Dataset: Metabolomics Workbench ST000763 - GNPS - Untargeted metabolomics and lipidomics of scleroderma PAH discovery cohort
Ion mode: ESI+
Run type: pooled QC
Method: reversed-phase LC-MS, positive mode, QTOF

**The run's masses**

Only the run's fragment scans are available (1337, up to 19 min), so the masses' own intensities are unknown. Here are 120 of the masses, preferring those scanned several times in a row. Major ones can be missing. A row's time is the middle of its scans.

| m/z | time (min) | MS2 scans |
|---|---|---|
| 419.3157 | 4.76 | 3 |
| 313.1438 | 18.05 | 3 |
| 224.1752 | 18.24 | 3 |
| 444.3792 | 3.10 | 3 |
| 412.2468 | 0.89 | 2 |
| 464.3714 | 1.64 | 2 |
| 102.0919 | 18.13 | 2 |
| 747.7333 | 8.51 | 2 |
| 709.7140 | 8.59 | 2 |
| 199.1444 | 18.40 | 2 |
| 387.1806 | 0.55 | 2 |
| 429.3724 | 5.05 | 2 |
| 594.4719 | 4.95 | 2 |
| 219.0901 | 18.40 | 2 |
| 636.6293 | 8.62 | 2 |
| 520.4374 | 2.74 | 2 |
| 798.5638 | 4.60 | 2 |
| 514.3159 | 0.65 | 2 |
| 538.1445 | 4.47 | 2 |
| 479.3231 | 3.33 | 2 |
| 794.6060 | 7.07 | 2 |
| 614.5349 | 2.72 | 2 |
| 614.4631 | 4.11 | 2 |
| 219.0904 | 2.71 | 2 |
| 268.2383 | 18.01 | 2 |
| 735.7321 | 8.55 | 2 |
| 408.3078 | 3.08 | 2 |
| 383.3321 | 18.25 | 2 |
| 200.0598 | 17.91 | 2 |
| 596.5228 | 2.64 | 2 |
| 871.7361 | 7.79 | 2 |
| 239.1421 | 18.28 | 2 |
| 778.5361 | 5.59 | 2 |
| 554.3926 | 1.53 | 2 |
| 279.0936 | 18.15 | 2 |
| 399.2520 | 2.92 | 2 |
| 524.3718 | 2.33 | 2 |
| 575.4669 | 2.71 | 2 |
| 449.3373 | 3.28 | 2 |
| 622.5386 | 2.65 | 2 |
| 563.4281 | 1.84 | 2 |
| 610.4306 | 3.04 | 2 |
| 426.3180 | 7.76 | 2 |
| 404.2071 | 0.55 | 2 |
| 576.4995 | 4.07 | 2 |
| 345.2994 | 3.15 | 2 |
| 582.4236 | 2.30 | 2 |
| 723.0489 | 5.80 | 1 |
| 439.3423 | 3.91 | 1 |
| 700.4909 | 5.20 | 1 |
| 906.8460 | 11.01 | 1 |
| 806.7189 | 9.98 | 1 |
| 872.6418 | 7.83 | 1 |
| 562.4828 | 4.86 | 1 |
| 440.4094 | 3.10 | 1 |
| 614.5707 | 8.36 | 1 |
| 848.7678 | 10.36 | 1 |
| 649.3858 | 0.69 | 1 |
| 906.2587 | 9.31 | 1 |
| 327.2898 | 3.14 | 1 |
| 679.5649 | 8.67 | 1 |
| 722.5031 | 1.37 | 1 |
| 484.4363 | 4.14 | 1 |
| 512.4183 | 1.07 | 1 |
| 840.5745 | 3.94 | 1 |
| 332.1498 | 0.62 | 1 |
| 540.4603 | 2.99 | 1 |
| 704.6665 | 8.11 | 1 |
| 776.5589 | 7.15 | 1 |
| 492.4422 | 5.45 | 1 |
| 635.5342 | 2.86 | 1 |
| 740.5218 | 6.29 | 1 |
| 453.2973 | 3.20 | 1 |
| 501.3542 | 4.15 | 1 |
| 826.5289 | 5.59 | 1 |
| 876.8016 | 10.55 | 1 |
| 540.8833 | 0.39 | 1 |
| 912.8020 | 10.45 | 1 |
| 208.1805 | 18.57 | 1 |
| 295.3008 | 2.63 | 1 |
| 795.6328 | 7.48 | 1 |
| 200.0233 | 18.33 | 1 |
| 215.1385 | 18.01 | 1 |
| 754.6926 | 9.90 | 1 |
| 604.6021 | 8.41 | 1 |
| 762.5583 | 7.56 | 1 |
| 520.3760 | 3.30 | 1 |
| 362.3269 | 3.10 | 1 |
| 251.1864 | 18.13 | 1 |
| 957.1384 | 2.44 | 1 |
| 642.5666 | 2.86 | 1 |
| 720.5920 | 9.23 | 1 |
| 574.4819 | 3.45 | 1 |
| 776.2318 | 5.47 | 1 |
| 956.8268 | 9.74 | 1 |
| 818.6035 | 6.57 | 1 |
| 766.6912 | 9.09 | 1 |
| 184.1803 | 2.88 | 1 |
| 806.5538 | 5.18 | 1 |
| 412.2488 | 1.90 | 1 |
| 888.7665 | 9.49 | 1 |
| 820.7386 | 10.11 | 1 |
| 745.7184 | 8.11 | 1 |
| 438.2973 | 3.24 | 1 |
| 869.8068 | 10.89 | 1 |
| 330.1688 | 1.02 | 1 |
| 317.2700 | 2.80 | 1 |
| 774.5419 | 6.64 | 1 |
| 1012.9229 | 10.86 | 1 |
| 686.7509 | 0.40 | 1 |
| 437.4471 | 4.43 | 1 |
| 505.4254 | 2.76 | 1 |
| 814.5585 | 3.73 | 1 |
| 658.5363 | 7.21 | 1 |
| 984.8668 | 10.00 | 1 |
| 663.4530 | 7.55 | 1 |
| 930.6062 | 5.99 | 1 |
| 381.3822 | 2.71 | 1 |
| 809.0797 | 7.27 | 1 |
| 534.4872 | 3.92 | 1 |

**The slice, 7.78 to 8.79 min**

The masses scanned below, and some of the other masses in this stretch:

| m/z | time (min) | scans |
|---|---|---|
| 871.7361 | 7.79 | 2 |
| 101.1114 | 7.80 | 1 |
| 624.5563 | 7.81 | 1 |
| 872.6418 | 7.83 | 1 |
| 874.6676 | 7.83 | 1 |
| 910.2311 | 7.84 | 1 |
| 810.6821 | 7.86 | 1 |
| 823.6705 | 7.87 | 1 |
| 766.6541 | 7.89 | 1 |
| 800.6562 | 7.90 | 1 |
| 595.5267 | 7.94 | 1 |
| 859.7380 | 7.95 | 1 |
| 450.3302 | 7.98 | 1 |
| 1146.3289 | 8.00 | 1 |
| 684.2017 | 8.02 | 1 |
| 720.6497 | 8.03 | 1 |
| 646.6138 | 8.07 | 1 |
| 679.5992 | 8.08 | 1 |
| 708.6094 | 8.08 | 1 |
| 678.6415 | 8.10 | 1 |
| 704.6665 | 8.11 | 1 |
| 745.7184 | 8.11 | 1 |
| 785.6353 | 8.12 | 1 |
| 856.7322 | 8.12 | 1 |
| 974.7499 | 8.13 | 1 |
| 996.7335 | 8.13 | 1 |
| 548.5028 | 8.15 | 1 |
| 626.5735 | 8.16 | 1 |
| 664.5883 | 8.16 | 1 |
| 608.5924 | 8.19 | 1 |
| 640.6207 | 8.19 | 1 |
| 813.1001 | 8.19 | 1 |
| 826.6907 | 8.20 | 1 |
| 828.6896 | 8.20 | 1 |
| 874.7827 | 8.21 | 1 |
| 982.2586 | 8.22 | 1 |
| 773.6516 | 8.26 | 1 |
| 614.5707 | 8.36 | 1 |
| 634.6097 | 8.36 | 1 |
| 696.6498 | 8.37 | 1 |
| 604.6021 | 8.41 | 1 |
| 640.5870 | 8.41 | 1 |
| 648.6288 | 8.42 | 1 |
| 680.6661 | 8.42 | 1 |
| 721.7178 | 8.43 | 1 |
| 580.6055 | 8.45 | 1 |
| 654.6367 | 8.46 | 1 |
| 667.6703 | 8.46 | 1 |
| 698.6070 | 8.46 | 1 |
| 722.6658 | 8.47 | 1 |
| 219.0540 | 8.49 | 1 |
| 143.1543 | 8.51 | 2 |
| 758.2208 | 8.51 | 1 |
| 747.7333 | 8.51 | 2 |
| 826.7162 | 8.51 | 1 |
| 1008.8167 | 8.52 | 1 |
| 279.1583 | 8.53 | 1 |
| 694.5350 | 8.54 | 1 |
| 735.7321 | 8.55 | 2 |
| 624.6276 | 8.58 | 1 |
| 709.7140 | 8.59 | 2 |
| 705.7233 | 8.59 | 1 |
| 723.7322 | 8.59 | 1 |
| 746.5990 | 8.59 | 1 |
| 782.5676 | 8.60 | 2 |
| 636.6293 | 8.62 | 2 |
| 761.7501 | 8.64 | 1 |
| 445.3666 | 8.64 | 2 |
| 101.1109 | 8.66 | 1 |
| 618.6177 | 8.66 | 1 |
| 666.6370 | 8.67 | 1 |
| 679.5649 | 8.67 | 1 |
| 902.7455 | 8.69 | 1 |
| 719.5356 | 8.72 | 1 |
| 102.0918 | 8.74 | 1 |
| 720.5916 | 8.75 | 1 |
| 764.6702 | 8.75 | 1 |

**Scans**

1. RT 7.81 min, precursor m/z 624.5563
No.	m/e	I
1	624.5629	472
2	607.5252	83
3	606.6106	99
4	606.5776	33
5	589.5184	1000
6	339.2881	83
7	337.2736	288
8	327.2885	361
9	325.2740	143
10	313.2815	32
diacylglycerol; DG 35:2; C38H70O5; [M+NH4]+.
Peak assignments: 325.2740 C20H37O3+ | 327.2885 C20H39O3+ | 337.2736 C21H37O3+ | 339.2881 C21H39O3+ | 589.5184 C38H69O4+ loss of H2O + NH3 | 624.5629 precursor

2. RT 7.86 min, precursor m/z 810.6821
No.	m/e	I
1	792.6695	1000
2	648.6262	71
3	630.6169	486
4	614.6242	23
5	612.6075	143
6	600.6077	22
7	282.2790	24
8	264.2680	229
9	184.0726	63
Composition C48H92NO8+; not identified further. Estimated probability 1.00.
Peak assignments: 264.2680 C18H34N+ | 612.6075 C42H78NO+ | 630.6169 C42H80NO2+ | 648.6262 C42H82NO3+ | 792.6695 C48H90NO7+ loss of H2O

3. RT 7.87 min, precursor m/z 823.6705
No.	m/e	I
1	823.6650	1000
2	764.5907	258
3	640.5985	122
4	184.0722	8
Likely formula C46H93N2O6P ([M+Na]+, ion C46H93N2NaO6P+). Estimated probability 0.87.
Peak assignments: 764.5907 C43H84NNaO6P+ loss of C3H9N | 823.6650 precursor

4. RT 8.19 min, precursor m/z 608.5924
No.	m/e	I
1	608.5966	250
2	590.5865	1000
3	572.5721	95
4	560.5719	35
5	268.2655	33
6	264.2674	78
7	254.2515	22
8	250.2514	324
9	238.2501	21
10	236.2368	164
Tentatively the lipid Cer 39:1;O2 (C39H77NO3, [M+H]+). Estimated probability 0.61.
Peak assignments: 236.2368 C16H30N+ | 250.2514 C17H32N+ | 264.2674 C18H34N+ | 590.5865 C39H76NO2+ loss of H2O | 608.5966 precursor

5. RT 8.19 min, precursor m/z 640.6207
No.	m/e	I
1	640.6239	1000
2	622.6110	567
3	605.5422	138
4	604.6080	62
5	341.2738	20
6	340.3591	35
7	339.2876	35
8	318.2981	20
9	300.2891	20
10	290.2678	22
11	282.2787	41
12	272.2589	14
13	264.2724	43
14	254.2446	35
Tentatively the lipid Cer 40:0;O3 (C40H81NO4, [M+H]+). Estimated probability 0.65.
Peak assignments: 282.2787 C18H36NO+ | 339.2876 C21H39O3+ | 340.3591 C22H46NO+ | 622.6110 C40H80NO3+ loss of H2O | 640.6239 precursor

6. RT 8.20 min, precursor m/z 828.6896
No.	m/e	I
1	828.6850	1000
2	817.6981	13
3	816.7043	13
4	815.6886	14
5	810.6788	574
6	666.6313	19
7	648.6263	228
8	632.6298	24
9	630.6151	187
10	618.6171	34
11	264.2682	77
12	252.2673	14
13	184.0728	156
Level 4: C48H93NO9 | [M+H]+.
Peak assignments: 264.2682 C18H34N+ | 618.6171 C41H80NO2+ | 630.6151 C42H80NO2+ | 632.6298 C42H82NO2+ | 648.6263 C42H82NO3+ | 810.6788 C48H92NO8+ loss of H2O | 828.6850 precursor

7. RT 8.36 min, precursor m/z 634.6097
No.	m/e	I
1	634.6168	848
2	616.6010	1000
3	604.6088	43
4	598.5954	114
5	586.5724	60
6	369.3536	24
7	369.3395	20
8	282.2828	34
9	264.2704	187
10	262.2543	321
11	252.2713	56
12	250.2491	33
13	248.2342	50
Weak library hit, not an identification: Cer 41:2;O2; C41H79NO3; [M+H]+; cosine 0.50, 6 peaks. Ranked ion formulas (unconfirmed): C41H80NO3+ 0.92. The first would be C41H79NO3 as [M+H]+. Under C41H80NO3+: assigned product ions: 616.6010 C41H78NO2+, 598.5954 C41H76NO+, 262.2543 C18H32N+. Mass differences fit H2O to 616.6010.

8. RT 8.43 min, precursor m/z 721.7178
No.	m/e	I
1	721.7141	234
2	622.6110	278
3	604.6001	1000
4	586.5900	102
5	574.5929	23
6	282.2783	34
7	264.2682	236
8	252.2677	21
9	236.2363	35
Ranked ion formulas (unconfirmed): C46H93N2O3+ 0.37.

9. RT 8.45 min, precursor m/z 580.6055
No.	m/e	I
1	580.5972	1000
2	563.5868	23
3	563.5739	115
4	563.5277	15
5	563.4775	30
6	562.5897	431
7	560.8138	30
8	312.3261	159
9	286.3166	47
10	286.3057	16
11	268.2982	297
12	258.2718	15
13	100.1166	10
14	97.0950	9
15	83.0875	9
Ranked ion formulas (unconfirmed): C38H78NO2+ 0.50.

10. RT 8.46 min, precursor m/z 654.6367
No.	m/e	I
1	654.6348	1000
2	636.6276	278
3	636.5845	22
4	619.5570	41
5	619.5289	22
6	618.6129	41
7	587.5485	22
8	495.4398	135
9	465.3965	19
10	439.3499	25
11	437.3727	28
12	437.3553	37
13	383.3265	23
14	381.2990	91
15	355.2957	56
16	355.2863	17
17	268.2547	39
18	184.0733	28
Tentatively the lipid Cer 41:0;O3 (C41H83NO4, [M+H]+).

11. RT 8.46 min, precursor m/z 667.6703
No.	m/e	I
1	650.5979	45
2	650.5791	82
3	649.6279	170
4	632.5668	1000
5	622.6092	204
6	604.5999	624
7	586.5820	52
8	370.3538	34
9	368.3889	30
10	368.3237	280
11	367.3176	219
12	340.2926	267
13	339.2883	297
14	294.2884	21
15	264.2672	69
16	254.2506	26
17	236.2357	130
Ion formula probably C42H87N2O3+. This ion alone may not settle the call.

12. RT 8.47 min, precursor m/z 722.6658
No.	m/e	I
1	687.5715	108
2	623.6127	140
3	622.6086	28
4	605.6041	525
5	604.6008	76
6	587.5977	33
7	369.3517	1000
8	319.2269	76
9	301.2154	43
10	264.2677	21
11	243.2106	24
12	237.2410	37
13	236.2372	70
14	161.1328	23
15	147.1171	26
Ion formula probably C45H88NO5+. Estimated probability 0.57.
Peak assignments: 236.2372 C16H30N+ | 301.2154 C20H29O2+ | 319.2269 C20H31O3+ | 369.3517 C27H45+ | 604.6008 C40H78NO2+ | 605.6041 C44H77+ | 623.6127 C44H79O+

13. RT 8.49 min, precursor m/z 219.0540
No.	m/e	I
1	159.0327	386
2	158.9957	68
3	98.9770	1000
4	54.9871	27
Likely metal adduct ion. Estimated probability 0.60.

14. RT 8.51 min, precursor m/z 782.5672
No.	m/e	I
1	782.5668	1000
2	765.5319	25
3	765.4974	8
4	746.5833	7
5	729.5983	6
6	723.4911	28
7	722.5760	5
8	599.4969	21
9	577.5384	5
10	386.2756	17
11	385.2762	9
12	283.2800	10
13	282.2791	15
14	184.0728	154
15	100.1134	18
Tentatively the lipid PC 36:4 (C44H80NO8P, [M+H]+). Estimated probability 0.58.
Peak assignments: 184.0728 C5H15NO4P+ | 282.2791 C18H36NO+ | 723.4911 C41H72O8P+ loss of C3H9N | 782.5668 precursor

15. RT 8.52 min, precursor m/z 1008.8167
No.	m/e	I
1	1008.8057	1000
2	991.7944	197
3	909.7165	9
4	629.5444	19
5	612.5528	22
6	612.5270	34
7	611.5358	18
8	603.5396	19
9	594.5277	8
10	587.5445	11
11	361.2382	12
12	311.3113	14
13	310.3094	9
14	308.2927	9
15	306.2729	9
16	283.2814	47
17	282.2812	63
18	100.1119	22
Ion formula probably C59H112N2O8P+. The selected precursor is its M+1 isotope peak. Estimated probability 0.59.

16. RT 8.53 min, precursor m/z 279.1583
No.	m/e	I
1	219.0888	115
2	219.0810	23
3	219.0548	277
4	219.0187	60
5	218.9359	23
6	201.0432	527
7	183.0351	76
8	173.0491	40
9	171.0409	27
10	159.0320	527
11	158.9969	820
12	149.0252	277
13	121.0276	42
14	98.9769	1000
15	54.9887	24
Likely calcium adduct ion: CaC10H27N2O4+. Estimated probability 0.73.

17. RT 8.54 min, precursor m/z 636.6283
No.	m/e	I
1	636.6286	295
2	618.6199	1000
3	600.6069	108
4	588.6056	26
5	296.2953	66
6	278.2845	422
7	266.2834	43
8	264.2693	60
Likely formula C41H81NO3 ([M+H]+, ion C41H82NO3+). Estimated probability 0.99. Likely class: Sphingolipids.
Peak assignments: 264.2693 C18H34N+ | 266.2834 C18H36N+ | 278.2845 C19H36N+ | 296.2953 C19H38NO+ | 600.6069 C41H78NO+ loss of 2 H2O | 618.6199 C41H80NO2+ loss of H2O | 636.6286 precursor

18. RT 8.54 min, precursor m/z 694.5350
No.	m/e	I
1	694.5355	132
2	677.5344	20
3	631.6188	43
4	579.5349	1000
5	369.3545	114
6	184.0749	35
Ion formula probably C37H77NO8P+. This ion alone may not settle the call.

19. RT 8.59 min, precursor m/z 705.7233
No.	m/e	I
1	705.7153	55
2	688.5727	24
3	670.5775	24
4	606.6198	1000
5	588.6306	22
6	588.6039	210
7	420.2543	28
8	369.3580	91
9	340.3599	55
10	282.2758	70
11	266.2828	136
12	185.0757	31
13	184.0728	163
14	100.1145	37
Ranked ion formulas (unconfirmed): C46H93N2O2+ 0.32.

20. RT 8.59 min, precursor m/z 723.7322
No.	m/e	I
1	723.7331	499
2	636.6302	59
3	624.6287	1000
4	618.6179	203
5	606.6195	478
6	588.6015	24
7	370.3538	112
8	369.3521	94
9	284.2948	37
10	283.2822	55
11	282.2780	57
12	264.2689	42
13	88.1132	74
Ranked ion formulas (unconfirmed): C46H95N2O3+ 0.42.

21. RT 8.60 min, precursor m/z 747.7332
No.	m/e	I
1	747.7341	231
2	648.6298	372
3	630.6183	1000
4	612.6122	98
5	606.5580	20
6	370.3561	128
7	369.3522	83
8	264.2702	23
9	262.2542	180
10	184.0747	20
Tentatively the lipid Cer 48:3;O2 (C48H91NO3, [M+NH4]+). Estimated probability 0.62.
Peak assignments: 262.2542 C18H32N+ | 369.3522 C27H45+ | 630.6183 C42H80NO2+ | 648.6298 C42H82NO3+ loss of C6H13N | 747.7341 precursor

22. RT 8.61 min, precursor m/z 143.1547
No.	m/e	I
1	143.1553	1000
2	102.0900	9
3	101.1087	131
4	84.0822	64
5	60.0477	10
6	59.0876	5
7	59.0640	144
Ion formula probably C8H19N2+. A better scan would help confirm this.

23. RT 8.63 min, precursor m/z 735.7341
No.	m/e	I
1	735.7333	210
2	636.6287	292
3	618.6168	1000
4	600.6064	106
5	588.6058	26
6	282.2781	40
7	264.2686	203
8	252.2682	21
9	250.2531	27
Tentatively the lipid Cer 47:2;O2 (C47H91NO3, [M+NH4]+). Estimated probability 0.69.
Peak assignments: 264.2686 C18H34N+ | 618.6168 C41H80NO2+ | 636.6287 C41H82NO3+ loss of C6H13N | 735.7333 precursor

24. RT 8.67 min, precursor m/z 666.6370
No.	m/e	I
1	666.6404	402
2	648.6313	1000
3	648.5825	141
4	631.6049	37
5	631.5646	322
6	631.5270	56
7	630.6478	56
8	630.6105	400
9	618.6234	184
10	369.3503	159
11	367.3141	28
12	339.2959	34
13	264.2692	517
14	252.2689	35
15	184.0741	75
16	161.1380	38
Probably Cer 42:1;O3, C42H83NO4, as [M+H]+. A better scan would help confirm this. Estimated probability 0.75.
Peak assignments: 264.2692 C18H34N+ | 648.6313 C42H82NO3+ loss of H2O | 666.6404 precursor

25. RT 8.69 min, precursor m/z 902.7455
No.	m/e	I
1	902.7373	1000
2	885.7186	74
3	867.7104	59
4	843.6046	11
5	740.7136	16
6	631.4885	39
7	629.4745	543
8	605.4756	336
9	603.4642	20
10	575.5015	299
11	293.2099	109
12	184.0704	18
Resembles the [M+NH4]+ spectrum of TG 52:5 (m/z 870.7545); the precursor differs by +O2. So [M+NH4]+ of C55H96O8. Probably two more oxygens; the site is not known. The formula is firmer than the structure.
Peak assignments: 293.2099 C18H29O3+ | 575.5015 C37H67O4+ | 603.4642 C37H63O6+ | 605.4756 C37H65O6+ | 629.4745 C39H65O6+ | 867.7104 C55H95O7+ loss of H2O + NH3 | 885.7186 C55H97O8+ loss of NH3 | 902.7373 precursor

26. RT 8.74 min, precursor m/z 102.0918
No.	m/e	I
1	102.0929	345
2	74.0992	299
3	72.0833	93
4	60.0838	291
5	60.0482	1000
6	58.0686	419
Ion formula probably C5H12NO+.

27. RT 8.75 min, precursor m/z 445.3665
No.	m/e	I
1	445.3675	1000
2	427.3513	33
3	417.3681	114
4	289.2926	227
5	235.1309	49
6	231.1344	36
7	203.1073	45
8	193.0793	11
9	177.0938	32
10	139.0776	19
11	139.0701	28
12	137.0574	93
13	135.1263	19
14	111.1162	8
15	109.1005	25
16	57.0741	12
Ion formula probably C29H49O3+. A better scan would help confirm this.

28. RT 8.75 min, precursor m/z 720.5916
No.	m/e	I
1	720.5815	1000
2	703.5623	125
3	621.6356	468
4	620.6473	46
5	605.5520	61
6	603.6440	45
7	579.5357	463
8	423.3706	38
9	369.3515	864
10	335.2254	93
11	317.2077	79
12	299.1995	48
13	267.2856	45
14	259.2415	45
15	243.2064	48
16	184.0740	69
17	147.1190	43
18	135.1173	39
[M+NH4]+ of C47H74O4; best candidate, uncertain: CCCCCC(O)C=CC1C(=O)C=CC1CC=CCCCC(=O)OC1CCC2(C)C(=CCC3C2CCC2(C)C(C(C)CCCC(C)C)CCC32)C1. Estimated probability 0.53. Likely class: Steroids and steroid derivatives.
Chance of each structure for C47H74O4 [M+NH4]+: CCCCCC(O)C=CC1C(=O)C=CC1CC=CCCCC(=O)OC1CCC2(C)C(=CCC3C2CCC2(C)C(C(C)CCCC(C)C)CCC32)C1 0.53 | other 0.47
Peak assignments: 135.1173 C10H15+ | 259.2415 C19H31+ | 299.1995 C20H27O2+ | 335.2254 C23H29NO+• | 369.3515 C27H45+ | 579.5357 C37H71O4+ | 605.5520 C39H73O4+ | 703.5623 C47H75O4+ loss of NH3

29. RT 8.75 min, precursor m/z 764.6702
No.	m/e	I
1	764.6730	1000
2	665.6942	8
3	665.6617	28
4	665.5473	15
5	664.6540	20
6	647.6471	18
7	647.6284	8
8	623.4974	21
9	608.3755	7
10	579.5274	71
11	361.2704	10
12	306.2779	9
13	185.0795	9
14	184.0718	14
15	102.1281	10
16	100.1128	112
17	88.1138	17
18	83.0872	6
Small ions: 102.1281 C6H16N+, 100.1128 C6H14N+.

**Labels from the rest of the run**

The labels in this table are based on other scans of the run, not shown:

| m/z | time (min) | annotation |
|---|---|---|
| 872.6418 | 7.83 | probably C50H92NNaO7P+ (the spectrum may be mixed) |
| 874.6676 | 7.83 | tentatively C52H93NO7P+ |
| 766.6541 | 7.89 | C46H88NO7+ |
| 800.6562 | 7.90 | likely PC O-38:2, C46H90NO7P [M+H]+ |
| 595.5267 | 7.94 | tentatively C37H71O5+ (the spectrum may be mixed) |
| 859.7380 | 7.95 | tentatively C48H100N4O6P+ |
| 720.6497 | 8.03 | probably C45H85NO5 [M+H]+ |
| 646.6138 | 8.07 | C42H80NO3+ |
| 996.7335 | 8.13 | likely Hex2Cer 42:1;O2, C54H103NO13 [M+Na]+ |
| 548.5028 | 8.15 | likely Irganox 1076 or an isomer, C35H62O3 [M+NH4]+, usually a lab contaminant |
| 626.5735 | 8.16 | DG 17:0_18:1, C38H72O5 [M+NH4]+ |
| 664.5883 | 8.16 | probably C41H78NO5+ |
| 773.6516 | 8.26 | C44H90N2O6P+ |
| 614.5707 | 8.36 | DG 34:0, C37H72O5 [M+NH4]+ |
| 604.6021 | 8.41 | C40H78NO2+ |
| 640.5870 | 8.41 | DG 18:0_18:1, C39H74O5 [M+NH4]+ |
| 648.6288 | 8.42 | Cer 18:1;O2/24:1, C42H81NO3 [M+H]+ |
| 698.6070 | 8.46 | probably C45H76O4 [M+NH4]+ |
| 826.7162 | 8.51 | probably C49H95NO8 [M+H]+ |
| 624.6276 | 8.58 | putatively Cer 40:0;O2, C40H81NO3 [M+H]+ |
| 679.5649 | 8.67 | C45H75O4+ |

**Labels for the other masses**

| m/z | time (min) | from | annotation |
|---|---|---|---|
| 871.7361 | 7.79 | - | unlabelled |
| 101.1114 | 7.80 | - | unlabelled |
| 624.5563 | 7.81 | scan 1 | DG 35:2, C38H70O5 [M+NH4]+ |
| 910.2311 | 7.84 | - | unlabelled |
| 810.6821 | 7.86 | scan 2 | C48H92NO8+ |
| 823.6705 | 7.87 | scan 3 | probably C46H93N2O6P [M+Na]+ |
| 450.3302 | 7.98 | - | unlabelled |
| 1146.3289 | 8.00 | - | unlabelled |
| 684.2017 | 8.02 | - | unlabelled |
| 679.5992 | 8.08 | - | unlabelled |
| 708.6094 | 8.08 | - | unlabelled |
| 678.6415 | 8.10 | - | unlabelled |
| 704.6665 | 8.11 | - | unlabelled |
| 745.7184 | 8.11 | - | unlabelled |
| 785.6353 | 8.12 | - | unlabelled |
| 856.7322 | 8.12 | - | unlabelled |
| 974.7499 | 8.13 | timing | probably [M+H]+ of the molecule that gives 996.7335 (likely Hex2Cer 42:1;O2) |
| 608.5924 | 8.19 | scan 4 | tentatively Cer 39:1;O2, C39H77NO3 [M+H]+ |
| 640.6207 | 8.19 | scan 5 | tentatively Cer 40:0;O3, C40H81NO4 [M+H]+ |
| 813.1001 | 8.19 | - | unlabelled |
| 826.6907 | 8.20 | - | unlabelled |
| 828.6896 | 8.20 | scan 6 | probably C48H93NO9 [M+H]+ |
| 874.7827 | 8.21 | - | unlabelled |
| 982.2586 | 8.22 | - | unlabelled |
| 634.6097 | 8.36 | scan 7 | unlabelled |
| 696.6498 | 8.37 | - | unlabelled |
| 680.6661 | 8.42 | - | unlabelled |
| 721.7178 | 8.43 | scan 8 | unlabelled |
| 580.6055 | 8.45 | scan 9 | unlabelled |
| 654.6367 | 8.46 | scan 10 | tentatively Cer 41:0;O3, C41H83NO4 [M+H]+ |
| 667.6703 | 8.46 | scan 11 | tentatively C42H87N2O3+ |
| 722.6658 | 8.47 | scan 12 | tentatively C45H88NO5+ |
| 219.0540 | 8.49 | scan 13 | probably a metal adduct ion |
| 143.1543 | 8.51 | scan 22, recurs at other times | tentatively C8H19N2+ (perhaps background, or a peak's tail) |
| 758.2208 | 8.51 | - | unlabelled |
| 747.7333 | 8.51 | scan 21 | tentatively Cer 48:3;O2, C48H91NO3 [M+NH4]+ |
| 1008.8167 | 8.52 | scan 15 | perhaps an isotope peak of C59H112N2O8P+ |
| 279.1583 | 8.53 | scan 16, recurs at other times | probably a calcium adduct ion (perhaps background, or a peak's tail) |
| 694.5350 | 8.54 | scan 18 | tentatively C37H77NO8P+ |
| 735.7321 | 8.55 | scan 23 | tentatively Cer 47:2;O2, C47H91NO3 [M+NH4]+ |
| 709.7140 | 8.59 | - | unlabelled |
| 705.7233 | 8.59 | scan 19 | unlabelled |
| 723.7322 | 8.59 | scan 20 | unlabelled |
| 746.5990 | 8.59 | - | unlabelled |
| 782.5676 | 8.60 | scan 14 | tentatively PC 36:4, C44H80NO8P [M+H]+ |
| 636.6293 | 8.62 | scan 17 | probably C41H81NO3 [M+H]+ |
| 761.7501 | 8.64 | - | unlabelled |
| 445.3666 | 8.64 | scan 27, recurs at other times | tentatively C29H49O3+ (perhaps background, or a peak's tail) |
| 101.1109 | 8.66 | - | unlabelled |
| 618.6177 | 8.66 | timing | probably [M+H-H2O]+ of the molecule that gives 636.6293 (C41H81NO3) |
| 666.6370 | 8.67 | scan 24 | likely Cer 42:1;O3, C42H83NO4 [M+H]+ |
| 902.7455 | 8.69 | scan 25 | probably C55H96O8 [M+NH4]+ |
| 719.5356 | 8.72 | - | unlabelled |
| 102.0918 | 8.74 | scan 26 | tentatively C5H12NO+ |
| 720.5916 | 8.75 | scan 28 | tentatively CCCCCC(O)C=CC1C(=O)C=CC1CC=CCCCC(=O)OC1CCC2(C)C(=CCC3C2CCC2(C)C(C(C)CCCC(C)C)CCC32)C1, C47H74O4 [M+NH4]+ |
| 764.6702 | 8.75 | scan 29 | unlabelled |

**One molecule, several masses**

- At 8.13 min, 2 masses probably come from one molecule, likely Hex2Cer 42:1;O2 (C54H103NO13): 996.7335 [M+Na]+ and 974.7499 [M+H]+.
- At 8.62 min, 2 masses probably come from one molecule, C41H81NO3: 636.6293 [M+H]+ and 618.6177 [M+H-H2O]+.